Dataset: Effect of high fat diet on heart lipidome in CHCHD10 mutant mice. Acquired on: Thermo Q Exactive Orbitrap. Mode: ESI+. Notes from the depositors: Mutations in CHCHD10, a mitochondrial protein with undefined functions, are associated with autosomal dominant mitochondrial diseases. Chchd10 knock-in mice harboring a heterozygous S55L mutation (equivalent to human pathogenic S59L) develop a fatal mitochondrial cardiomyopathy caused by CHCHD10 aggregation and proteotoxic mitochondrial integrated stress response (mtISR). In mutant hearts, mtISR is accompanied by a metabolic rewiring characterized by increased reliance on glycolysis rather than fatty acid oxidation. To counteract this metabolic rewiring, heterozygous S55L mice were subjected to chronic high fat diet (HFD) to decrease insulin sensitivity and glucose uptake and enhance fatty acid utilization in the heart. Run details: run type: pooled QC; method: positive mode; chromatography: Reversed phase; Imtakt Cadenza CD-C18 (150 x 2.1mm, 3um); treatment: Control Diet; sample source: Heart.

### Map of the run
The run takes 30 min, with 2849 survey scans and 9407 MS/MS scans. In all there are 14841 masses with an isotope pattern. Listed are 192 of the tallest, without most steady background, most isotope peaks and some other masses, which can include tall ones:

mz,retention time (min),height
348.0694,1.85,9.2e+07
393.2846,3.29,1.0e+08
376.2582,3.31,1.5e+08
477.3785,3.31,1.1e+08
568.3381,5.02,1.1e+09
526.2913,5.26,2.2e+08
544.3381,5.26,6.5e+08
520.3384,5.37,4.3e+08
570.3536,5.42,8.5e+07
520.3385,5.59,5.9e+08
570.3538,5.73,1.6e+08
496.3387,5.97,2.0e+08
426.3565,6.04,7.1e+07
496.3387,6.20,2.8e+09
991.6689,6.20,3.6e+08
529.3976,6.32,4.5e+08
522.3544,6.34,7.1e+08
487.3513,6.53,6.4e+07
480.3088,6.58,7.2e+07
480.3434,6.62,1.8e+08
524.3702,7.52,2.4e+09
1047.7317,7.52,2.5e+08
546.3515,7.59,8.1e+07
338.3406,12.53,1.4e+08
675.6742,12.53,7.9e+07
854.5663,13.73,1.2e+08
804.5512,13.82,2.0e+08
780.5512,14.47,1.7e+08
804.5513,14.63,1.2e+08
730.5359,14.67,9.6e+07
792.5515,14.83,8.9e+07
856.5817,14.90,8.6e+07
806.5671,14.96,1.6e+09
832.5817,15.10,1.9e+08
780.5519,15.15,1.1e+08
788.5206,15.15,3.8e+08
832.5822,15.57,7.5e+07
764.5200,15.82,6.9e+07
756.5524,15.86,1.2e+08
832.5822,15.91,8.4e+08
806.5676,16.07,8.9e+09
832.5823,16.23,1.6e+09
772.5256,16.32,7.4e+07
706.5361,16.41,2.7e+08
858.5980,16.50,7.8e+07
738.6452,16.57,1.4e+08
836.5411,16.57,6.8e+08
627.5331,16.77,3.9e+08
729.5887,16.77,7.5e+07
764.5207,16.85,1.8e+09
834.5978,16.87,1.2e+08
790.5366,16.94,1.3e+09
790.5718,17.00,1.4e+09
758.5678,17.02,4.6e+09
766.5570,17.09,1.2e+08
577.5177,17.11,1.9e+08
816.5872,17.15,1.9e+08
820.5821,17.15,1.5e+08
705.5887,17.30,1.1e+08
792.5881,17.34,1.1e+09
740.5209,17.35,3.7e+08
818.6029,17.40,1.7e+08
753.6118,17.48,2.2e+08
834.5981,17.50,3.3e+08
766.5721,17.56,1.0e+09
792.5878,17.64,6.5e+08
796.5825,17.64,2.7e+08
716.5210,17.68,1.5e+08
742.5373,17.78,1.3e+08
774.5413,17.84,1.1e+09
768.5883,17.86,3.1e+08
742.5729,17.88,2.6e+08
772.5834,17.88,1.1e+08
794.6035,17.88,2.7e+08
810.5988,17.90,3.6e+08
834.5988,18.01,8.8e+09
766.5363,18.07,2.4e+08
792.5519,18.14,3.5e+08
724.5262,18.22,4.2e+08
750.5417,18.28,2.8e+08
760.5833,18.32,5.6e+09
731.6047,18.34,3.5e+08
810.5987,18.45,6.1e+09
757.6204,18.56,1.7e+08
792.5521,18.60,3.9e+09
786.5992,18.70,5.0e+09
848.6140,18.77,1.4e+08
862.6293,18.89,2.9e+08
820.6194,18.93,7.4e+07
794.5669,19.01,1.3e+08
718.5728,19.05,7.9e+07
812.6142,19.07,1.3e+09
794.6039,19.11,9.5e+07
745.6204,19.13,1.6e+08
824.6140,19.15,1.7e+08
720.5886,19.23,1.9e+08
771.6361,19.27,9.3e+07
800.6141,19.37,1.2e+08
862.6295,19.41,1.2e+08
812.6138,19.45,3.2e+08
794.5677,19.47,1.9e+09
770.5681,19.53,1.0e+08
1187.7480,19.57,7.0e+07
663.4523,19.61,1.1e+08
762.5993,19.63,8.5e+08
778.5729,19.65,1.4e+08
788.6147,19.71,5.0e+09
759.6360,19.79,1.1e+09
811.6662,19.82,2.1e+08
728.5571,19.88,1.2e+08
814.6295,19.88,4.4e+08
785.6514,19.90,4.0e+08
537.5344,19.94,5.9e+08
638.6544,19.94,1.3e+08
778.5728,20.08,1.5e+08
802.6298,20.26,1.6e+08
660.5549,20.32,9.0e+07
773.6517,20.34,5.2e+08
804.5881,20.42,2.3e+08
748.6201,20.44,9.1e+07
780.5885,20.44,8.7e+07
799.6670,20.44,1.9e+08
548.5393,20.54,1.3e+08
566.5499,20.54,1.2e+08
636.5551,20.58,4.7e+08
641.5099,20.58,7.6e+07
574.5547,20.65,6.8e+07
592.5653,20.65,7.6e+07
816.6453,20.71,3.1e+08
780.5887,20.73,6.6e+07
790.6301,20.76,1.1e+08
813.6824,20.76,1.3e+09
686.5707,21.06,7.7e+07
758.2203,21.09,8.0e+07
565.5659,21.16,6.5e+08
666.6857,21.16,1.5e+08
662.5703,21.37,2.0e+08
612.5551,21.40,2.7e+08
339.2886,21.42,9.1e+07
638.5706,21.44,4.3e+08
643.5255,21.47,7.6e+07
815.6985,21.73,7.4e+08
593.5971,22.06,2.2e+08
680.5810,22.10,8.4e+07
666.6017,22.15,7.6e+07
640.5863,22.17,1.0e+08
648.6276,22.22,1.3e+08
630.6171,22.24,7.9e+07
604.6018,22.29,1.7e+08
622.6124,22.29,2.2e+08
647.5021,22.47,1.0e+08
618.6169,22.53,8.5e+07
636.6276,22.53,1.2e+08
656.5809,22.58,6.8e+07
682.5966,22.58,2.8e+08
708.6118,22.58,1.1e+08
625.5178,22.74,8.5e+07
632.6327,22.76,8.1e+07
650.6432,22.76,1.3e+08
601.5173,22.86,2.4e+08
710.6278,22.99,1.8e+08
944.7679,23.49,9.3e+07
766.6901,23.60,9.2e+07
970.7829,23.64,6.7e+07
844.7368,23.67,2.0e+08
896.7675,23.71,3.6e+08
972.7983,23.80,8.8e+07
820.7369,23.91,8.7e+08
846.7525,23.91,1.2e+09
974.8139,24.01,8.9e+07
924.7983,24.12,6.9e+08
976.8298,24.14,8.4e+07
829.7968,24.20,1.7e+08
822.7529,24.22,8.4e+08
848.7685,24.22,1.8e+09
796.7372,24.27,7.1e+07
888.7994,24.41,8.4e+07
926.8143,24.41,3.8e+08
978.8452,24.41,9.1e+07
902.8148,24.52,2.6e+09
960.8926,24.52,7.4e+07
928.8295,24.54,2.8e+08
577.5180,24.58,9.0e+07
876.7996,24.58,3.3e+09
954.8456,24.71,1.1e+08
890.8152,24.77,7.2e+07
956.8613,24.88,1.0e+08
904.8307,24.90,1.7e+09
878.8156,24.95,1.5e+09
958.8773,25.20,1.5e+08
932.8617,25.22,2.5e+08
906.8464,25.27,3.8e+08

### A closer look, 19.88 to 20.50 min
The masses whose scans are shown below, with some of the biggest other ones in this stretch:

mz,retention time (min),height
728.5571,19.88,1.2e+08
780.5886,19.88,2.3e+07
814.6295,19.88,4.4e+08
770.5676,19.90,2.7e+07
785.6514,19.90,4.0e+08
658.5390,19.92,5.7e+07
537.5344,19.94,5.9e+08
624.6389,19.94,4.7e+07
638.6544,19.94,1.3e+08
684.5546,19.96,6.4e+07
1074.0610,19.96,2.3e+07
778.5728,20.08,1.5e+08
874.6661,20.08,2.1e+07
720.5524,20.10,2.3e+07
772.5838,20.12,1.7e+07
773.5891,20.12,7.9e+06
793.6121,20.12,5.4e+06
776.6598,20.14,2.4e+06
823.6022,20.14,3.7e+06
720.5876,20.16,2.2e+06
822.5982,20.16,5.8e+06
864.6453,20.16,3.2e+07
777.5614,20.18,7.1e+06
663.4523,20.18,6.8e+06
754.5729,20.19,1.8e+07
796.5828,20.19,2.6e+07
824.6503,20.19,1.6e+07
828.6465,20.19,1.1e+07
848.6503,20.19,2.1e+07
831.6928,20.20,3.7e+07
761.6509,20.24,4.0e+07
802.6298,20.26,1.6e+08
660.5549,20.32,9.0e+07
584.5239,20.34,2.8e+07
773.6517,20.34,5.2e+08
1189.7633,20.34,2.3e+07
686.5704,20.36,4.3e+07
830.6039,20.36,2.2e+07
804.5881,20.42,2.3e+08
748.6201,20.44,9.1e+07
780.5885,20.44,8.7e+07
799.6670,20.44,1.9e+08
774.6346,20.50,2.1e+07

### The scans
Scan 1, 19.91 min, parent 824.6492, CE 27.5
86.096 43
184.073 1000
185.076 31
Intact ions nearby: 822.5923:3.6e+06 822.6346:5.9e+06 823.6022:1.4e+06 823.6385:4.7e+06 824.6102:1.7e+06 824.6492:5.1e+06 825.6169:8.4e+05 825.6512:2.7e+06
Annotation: Level 3: PC O-40:4 | C48H90NO7P | [M+H]+.
Peak formulas, by exact mass: m/z 86.096 C5H12N+

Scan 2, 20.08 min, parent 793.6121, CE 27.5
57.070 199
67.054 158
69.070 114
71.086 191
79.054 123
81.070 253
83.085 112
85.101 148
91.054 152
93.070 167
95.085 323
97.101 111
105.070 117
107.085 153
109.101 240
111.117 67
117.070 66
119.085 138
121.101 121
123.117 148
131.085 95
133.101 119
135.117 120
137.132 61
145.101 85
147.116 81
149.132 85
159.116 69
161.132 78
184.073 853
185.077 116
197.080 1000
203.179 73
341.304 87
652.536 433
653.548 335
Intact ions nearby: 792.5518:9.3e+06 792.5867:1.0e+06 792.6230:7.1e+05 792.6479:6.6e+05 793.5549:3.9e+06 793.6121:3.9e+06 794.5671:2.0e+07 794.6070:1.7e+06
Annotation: By mass alone: 161.132 C12H17+, 159.116 C12H15+, 149.132 C11H17+, 147.116 C11H15+, 145.101 C11H13+, 137.132 C10H17+, 135.117 C10H15+, 133.101 C10H13+, 131.085 C10H11+, 123.117 C9H15+, 121.101 C9H13+, 119.085 C9H11+, 117.070 C9H9+, 111.117 C8H15+, 109.101 C8H13+, 107.085 C8H11+, 105.070 C8H9+, 97.101 C7H13+, 95.085 C7H11+, 93.070 C7H9+, 91.054 C7H7+, 85.101 C6H13+, 83.085 C6H11+, 81.070 C6H9+, 79.054 C6H7+, 71.086 C5H11+, 69.070 C5H9+, 67.054 C5H7+, 57.070 C4H9+. The spectrum may be mixed.

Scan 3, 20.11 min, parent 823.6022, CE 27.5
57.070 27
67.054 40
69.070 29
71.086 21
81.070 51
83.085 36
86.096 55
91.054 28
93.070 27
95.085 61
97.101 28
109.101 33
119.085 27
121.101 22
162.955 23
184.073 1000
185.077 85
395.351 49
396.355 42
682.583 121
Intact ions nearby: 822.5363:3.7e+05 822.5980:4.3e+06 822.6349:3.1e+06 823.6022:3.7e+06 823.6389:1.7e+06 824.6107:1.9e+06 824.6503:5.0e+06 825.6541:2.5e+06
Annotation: Tentative composition C47H85NO8P+. (p = 0.88) Class: Glycerophospholipids. The selected precursor is its M+1 isotope peak.

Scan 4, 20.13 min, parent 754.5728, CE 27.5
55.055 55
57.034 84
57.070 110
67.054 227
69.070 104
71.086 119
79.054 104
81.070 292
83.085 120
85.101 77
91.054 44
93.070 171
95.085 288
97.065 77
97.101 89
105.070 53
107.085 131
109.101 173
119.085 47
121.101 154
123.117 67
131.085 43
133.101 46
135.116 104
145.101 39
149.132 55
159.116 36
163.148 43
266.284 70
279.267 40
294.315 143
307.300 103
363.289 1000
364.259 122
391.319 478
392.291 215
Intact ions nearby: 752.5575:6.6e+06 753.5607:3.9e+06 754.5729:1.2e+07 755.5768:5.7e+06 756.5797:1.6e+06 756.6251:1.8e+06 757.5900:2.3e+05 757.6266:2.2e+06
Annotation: Composition C43H81NO7P+; not identified further. (p = 1.00). Class: Glycerophospholipids.
Peak formulas, by exact mass: m/z 55.055 C4H7+ | m/z 57.034 C3H5O+ | m/z 57.070 C4H9+ | m/z 67.054 C5H7+ | m/z 69.070 C5H9+ | m/z 71.086 C5H11+ | m/z 79.054 C6H7+ | m/z 81.070 C6H9+ | m/z 83.085 C6H11+ | m/z 85.101 C6H13+ | m/z 91.054 C7H7+ | m/z 93.070 C7H9+ | m/z 95.085 C7H11+ | m/z 97.065 C6H9O+ | m/z 97.101 C7H13+ | m/z 105.070 C8H9+ | m/z 107.085 C8H11+ | m/z 109.101 C8H13+ | m/z 119.085 C9H11+ | m/z 121.101 C9H13+ | m/z 123.117 C9H15+ | m/z 131.085 C10H11+ | m/z 133.101 C10H13+ | m/z 135.116 C10H15+ | m/z 149.132 C11H17+ | m/z 163.148 C12H19+ | m/z 266.284 C18H36N+ | m/z 294.315 C20H40N+ | m/z 307.300 C21H39O+ | m/z 363.289 C23H39O3+ | m/z 364.259 C22H36O4+• | m/z 391.319 C25H43O3+ | m/z 392.291 C20H43NO4P+

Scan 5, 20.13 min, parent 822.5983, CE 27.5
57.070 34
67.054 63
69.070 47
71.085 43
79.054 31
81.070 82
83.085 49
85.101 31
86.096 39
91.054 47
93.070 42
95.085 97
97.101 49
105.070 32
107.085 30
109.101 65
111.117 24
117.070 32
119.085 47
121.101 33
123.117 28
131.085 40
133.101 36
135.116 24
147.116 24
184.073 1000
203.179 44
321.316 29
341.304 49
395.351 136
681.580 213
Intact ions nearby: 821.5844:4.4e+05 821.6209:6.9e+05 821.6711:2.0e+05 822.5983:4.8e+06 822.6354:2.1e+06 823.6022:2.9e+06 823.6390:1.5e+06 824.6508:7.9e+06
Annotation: Tentative composition C47H85NO8P+. (p = 0.86).
Peak formulas, by exact mass: m/z 67.054 C5H7+ | m/z 69.070 C5H9+ | m/z 71.085 C5H11+ | m/z 81.070 C6H9+ | m/z 83.085 C6H11+ | m/z 91.054 C7H7+ | m/z 93.070 C7H9+ | m/z 95.085 C7H11+ | m/z 97.101 C7H13+ | m/z 109.101 C8H13+ | m/z 119.085 C9H11+ | m/z 203.179 C15H23+ | m/z 341.304 C21H41O3+ | m/z 395.351 C25H47O3+ | m/z 681.580 C45H77O4+ loss of C2H8NO4P

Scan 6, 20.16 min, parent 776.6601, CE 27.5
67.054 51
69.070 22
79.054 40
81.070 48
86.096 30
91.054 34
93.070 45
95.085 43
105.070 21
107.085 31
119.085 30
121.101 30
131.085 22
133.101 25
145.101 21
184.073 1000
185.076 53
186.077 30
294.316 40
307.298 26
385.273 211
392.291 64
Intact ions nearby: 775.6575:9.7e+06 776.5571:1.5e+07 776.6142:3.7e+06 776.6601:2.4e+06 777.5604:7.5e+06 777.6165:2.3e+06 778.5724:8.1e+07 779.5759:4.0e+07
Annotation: Tentatively the lipid SM 38:1;O2 (C43H87N2O6P, [M+NH4]+). Another ion of the same compound would help confirm this. (p = 0.53) The spectrum may be mixed.
Peak formulas, by exact mass: m/z 67.054 C5H7+ | m/z 81.070 C6H9+ | m/z 93.070 C7H9+ | m/z 95.085 C7H11+ | m/z 385.273 C25H37O3+

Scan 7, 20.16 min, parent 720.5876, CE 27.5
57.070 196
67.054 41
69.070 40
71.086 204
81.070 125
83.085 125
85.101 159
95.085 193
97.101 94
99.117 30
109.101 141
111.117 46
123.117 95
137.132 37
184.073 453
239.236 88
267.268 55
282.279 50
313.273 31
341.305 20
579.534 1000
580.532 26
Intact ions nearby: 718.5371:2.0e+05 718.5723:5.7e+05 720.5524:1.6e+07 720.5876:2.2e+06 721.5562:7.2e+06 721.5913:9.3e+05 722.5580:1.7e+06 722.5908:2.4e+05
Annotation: Tentative composition C40H83NO7P+. (p = 0.74) Class: Glycerophospholipids. The spectrum may be mixed.
Peak formulas, by exact mass: m/z 57.070 C4H9+ | m/z 67.054 C5H7+ | m/z 69.070 C5H9+ | m/z 71.086 C5H11+ | m/z 81.070 C6H9+ | m/z 83.085 C6H11+ | m/z 85.101 C6H13+ | m/z 95.085 C7H11+ | m/z 97.101 C7H13+ | m/z 109.101 C8H13+ | m/z 111.117 C8H15+ | m/z 123.117 C9H15+ | m/z 239.236 C16H31O+ | m/z 267.268 C18H35O+ | m/z 282.279 C18H36NO+ | m/z 579.534 C37H71O4+

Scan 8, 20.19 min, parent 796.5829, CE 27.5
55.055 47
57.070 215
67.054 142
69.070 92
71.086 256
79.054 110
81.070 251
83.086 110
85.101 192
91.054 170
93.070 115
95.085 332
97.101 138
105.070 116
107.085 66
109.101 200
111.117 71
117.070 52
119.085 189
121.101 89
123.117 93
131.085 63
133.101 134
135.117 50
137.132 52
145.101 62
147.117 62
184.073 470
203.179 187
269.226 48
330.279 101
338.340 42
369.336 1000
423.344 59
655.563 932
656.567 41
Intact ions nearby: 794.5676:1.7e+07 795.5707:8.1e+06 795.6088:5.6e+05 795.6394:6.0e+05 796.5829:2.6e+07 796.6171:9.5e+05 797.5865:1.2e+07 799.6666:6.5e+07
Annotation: Composition C45H83NO8P+; not identified further. (p = 1.00). Class: Glycerophospholipids.
Peak formulas, by exact mass: m/z 55.055 C4H7+ | m/z 57.070 C4H9+ | m/z 67.054 C5H7+ | m/z 69.070 C5H9+ | m/z 71.086 C5H11+ | m/z 79.054 C6H7+ | m/z 81.070 C6H9+ | m/z 83.086 C6H11+ | m/z 85.101 C6H13+ | m/z 91.054 C7H7+ | m/z 93.070 C7H9+ | m/z 95.085 C7H11+ | m/z 97.101 C7H13+ | m/z 105.070 C8H9+ | m/z 107.085 C8H11+ | m/z 109.101 C8H13+ | m/z 111.117 C8H15+ | m/z 117.070 C9H9+ | m/z 119.085 C9H11+ | m/z 121.101 C9H13+ | m/z 123.117 C9H15+ | m/z 131.085 C10H11+ | m/z 133.101 C10H13+ | m/z 135.117 C10H15+ | m/z 137.132 C10H17+ | m/z 145.101 C11H13+ | m/z 147.117 C11H15+ | m/z 203.179 C15H23+ | m/z 269.226 C20H29+ | m/z 330.279 C22H36NO+ | m/z 338.340 C22H44NO+ | m/z 369.336 C23H45O3+ | m/z 655.563 C43H75O4+ loss of C2H8NO4P

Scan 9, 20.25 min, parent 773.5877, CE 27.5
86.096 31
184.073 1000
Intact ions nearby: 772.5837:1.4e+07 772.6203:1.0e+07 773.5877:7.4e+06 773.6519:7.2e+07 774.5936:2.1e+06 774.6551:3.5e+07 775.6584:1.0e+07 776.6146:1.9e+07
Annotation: Tentative composition C43H83NO8P+. The spectrum may be mixed.

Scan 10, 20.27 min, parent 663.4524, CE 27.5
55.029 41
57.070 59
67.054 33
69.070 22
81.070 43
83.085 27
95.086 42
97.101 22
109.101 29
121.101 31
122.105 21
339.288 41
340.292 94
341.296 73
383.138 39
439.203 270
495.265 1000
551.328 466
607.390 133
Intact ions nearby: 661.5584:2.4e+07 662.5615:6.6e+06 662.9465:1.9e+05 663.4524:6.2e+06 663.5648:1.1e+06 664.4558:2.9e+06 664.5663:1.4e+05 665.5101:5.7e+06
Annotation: C42H63O4P, [M+H]+: Tris(2,4-di-tert-butylphenyl)phosphate or an isomer (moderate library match). CC(C)(C)c1ccc(OP(=O)(Oc2ccc(C(C)(C)C)cc2C(C)(C)C)Oc2ccc(C(C)(C)C)cc2C(C)(C)C)c(C(C)(C)C)c1. Compound class: Organic phosphoric acids and derivatives.
Peak formulas, by exact mass: m/z 439.203 C26H32O4P+ | m/z 495.265 C30H40O4P+ loss of C12H24 | m/z 551.328 C34H48O4P+ loss of C8H16 | m/z 607.390 C38H56O4P+ loss of C4H8

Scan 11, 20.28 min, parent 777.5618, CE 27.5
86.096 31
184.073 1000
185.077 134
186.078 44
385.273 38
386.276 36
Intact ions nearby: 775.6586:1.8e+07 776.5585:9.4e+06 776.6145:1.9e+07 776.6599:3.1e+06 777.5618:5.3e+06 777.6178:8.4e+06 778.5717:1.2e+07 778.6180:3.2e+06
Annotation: Tentative composition C45H79NO7P+. The spectrum may be mixed.

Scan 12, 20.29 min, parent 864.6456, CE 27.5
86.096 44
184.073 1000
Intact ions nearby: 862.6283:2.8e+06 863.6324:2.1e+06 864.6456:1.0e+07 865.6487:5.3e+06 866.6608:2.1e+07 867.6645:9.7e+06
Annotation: C50H91NO8P+; most likely C50H90NO8P as [M+H]+. No structure assigned. (p = 1.00). Class: Glycerophospholipids.
Peak formulas, by exact mass: m/z 86.096 C5H12N+

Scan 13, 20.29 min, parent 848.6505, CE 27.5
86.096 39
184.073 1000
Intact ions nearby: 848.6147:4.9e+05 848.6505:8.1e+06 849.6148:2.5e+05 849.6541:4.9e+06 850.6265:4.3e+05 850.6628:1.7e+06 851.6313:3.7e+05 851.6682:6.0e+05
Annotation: C50H91NO7P+; most likely C50H90NO7P as [M+H]+. No structure assigned. (p = 0.86) Class: Glycerophospholipids.

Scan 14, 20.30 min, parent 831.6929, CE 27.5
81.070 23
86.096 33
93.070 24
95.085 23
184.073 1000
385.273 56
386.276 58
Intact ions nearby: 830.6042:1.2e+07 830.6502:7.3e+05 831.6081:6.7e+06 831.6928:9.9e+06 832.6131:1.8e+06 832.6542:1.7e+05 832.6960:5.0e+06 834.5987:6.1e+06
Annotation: Tentative composition C47H96N2O7P+. Another ion of the same compound would help confirm this. (p = 0.85).
Peak formulas, by exact mass: m/z 385.273 C25H37O3+

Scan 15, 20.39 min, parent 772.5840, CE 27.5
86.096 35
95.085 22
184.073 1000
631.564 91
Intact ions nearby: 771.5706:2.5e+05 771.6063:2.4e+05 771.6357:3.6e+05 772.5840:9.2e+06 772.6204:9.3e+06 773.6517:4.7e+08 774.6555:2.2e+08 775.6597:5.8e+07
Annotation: Composition C43H83NO8P+; not identified further. (p = 1.00). Class: Glycerophospholipids.
Peak formulas, by exact mass: m/z 631.564 C41H75O4+ loss of C2H8NO4P

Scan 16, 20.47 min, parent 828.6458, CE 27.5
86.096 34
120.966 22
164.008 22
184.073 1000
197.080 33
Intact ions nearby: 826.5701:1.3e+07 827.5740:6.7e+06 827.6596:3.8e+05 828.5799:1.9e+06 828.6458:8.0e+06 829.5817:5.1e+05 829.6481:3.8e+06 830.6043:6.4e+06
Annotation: Composition C47H91NO8P+; not identified further. (p = 1.00) Class: Glycerophospholipids.

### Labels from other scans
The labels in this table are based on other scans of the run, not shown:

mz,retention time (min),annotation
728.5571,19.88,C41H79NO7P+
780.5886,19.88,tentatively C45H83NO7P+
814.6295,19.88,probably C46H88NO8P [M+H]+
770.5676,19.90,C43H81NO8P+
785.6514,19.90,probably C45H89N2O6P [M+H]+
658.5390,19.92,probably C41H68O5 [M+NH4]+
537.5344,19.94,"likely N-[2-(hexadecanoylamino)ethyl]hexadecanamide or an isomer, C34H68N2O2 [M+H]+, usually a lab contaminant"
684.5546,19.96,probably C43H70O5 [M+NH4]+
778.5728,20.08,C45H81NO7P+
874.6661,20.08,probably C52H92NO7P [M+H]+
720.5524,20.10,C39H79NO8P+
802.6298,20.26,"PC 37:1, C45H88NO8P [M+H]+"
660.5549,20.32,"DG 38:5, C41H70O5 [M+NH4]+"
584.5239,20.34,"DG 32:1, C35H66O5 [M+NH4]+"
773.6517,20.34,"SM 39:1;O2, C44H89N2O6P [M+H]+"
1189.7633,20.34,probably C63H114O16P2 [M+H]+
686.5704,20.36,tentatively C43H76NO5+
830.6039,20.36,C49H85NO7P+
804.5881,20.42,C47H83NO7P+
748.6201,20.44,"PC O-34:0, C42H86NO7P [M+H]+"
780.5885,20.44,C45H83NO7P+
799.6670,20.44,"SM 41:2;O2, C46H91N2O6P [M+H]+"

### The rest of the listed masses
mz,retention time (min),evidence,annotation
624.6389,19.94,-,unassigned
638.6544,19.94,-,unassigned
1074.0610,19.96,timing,"probably [2M+H]+ of the molecule that gives 537.5344 (likely N-[2-(hexadecanoylamino)ethyl]hexadecanamide or an isomer), usually a lab contaminant"
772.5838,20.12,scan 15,C43H83NO8P+
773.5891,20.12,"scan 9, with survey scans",probably an isotope peak of 772.5838
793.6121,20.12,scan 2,unassigned
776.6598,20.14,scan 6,"tentatively SM 38:1;O2, C43H87N2O6P [M+NH4]+ (the spectrum may be mixed)"
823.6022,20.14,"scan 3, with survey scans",probably an isotope peak of 822.5982
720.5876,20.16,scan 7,tentatively C40H83NO7P+ (the spectrum may be mixed)
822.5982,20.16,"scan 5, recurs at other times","tentatively C47H85NO8P+ (perhaps background, or a peak's tail)"
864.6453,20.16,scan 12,probably C50H90NO8P [M+H]+
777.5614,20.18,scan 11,perhaps an isotope peak of C45H79NO7P+
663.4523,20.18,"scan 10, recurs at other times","tentatively Tris(2,4-di-tert-butylphenyl)phosphate or an isomer, C42H63O4P [M+H]+, usually a lab contaminant (perhaps background, or a peak's tail)"
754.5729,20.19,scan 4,C43H81NO7P+
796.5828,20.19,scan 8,C45H83NO8P+
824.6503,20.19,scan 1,"PC O-40:4, C48H90NO7P [M+H]+"
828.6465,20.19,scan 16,C47H91NO8P+
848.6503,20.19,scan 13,probably C50H90NO7P [M+H]+
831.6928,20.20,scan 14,tentatively C47H96N2O7P+
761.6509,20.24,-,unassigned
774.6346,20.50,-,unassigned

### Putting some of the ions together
- At 19.94 min, 2 masses probably come from one molecule, likely N-[2-(hexadecanoylamino)ethyl]hexadecanamide or an isomer (C34H68N2O2), usually a lab contaminant: 537.5344 [M+H]+ and 1074.0610 [2M+H]+.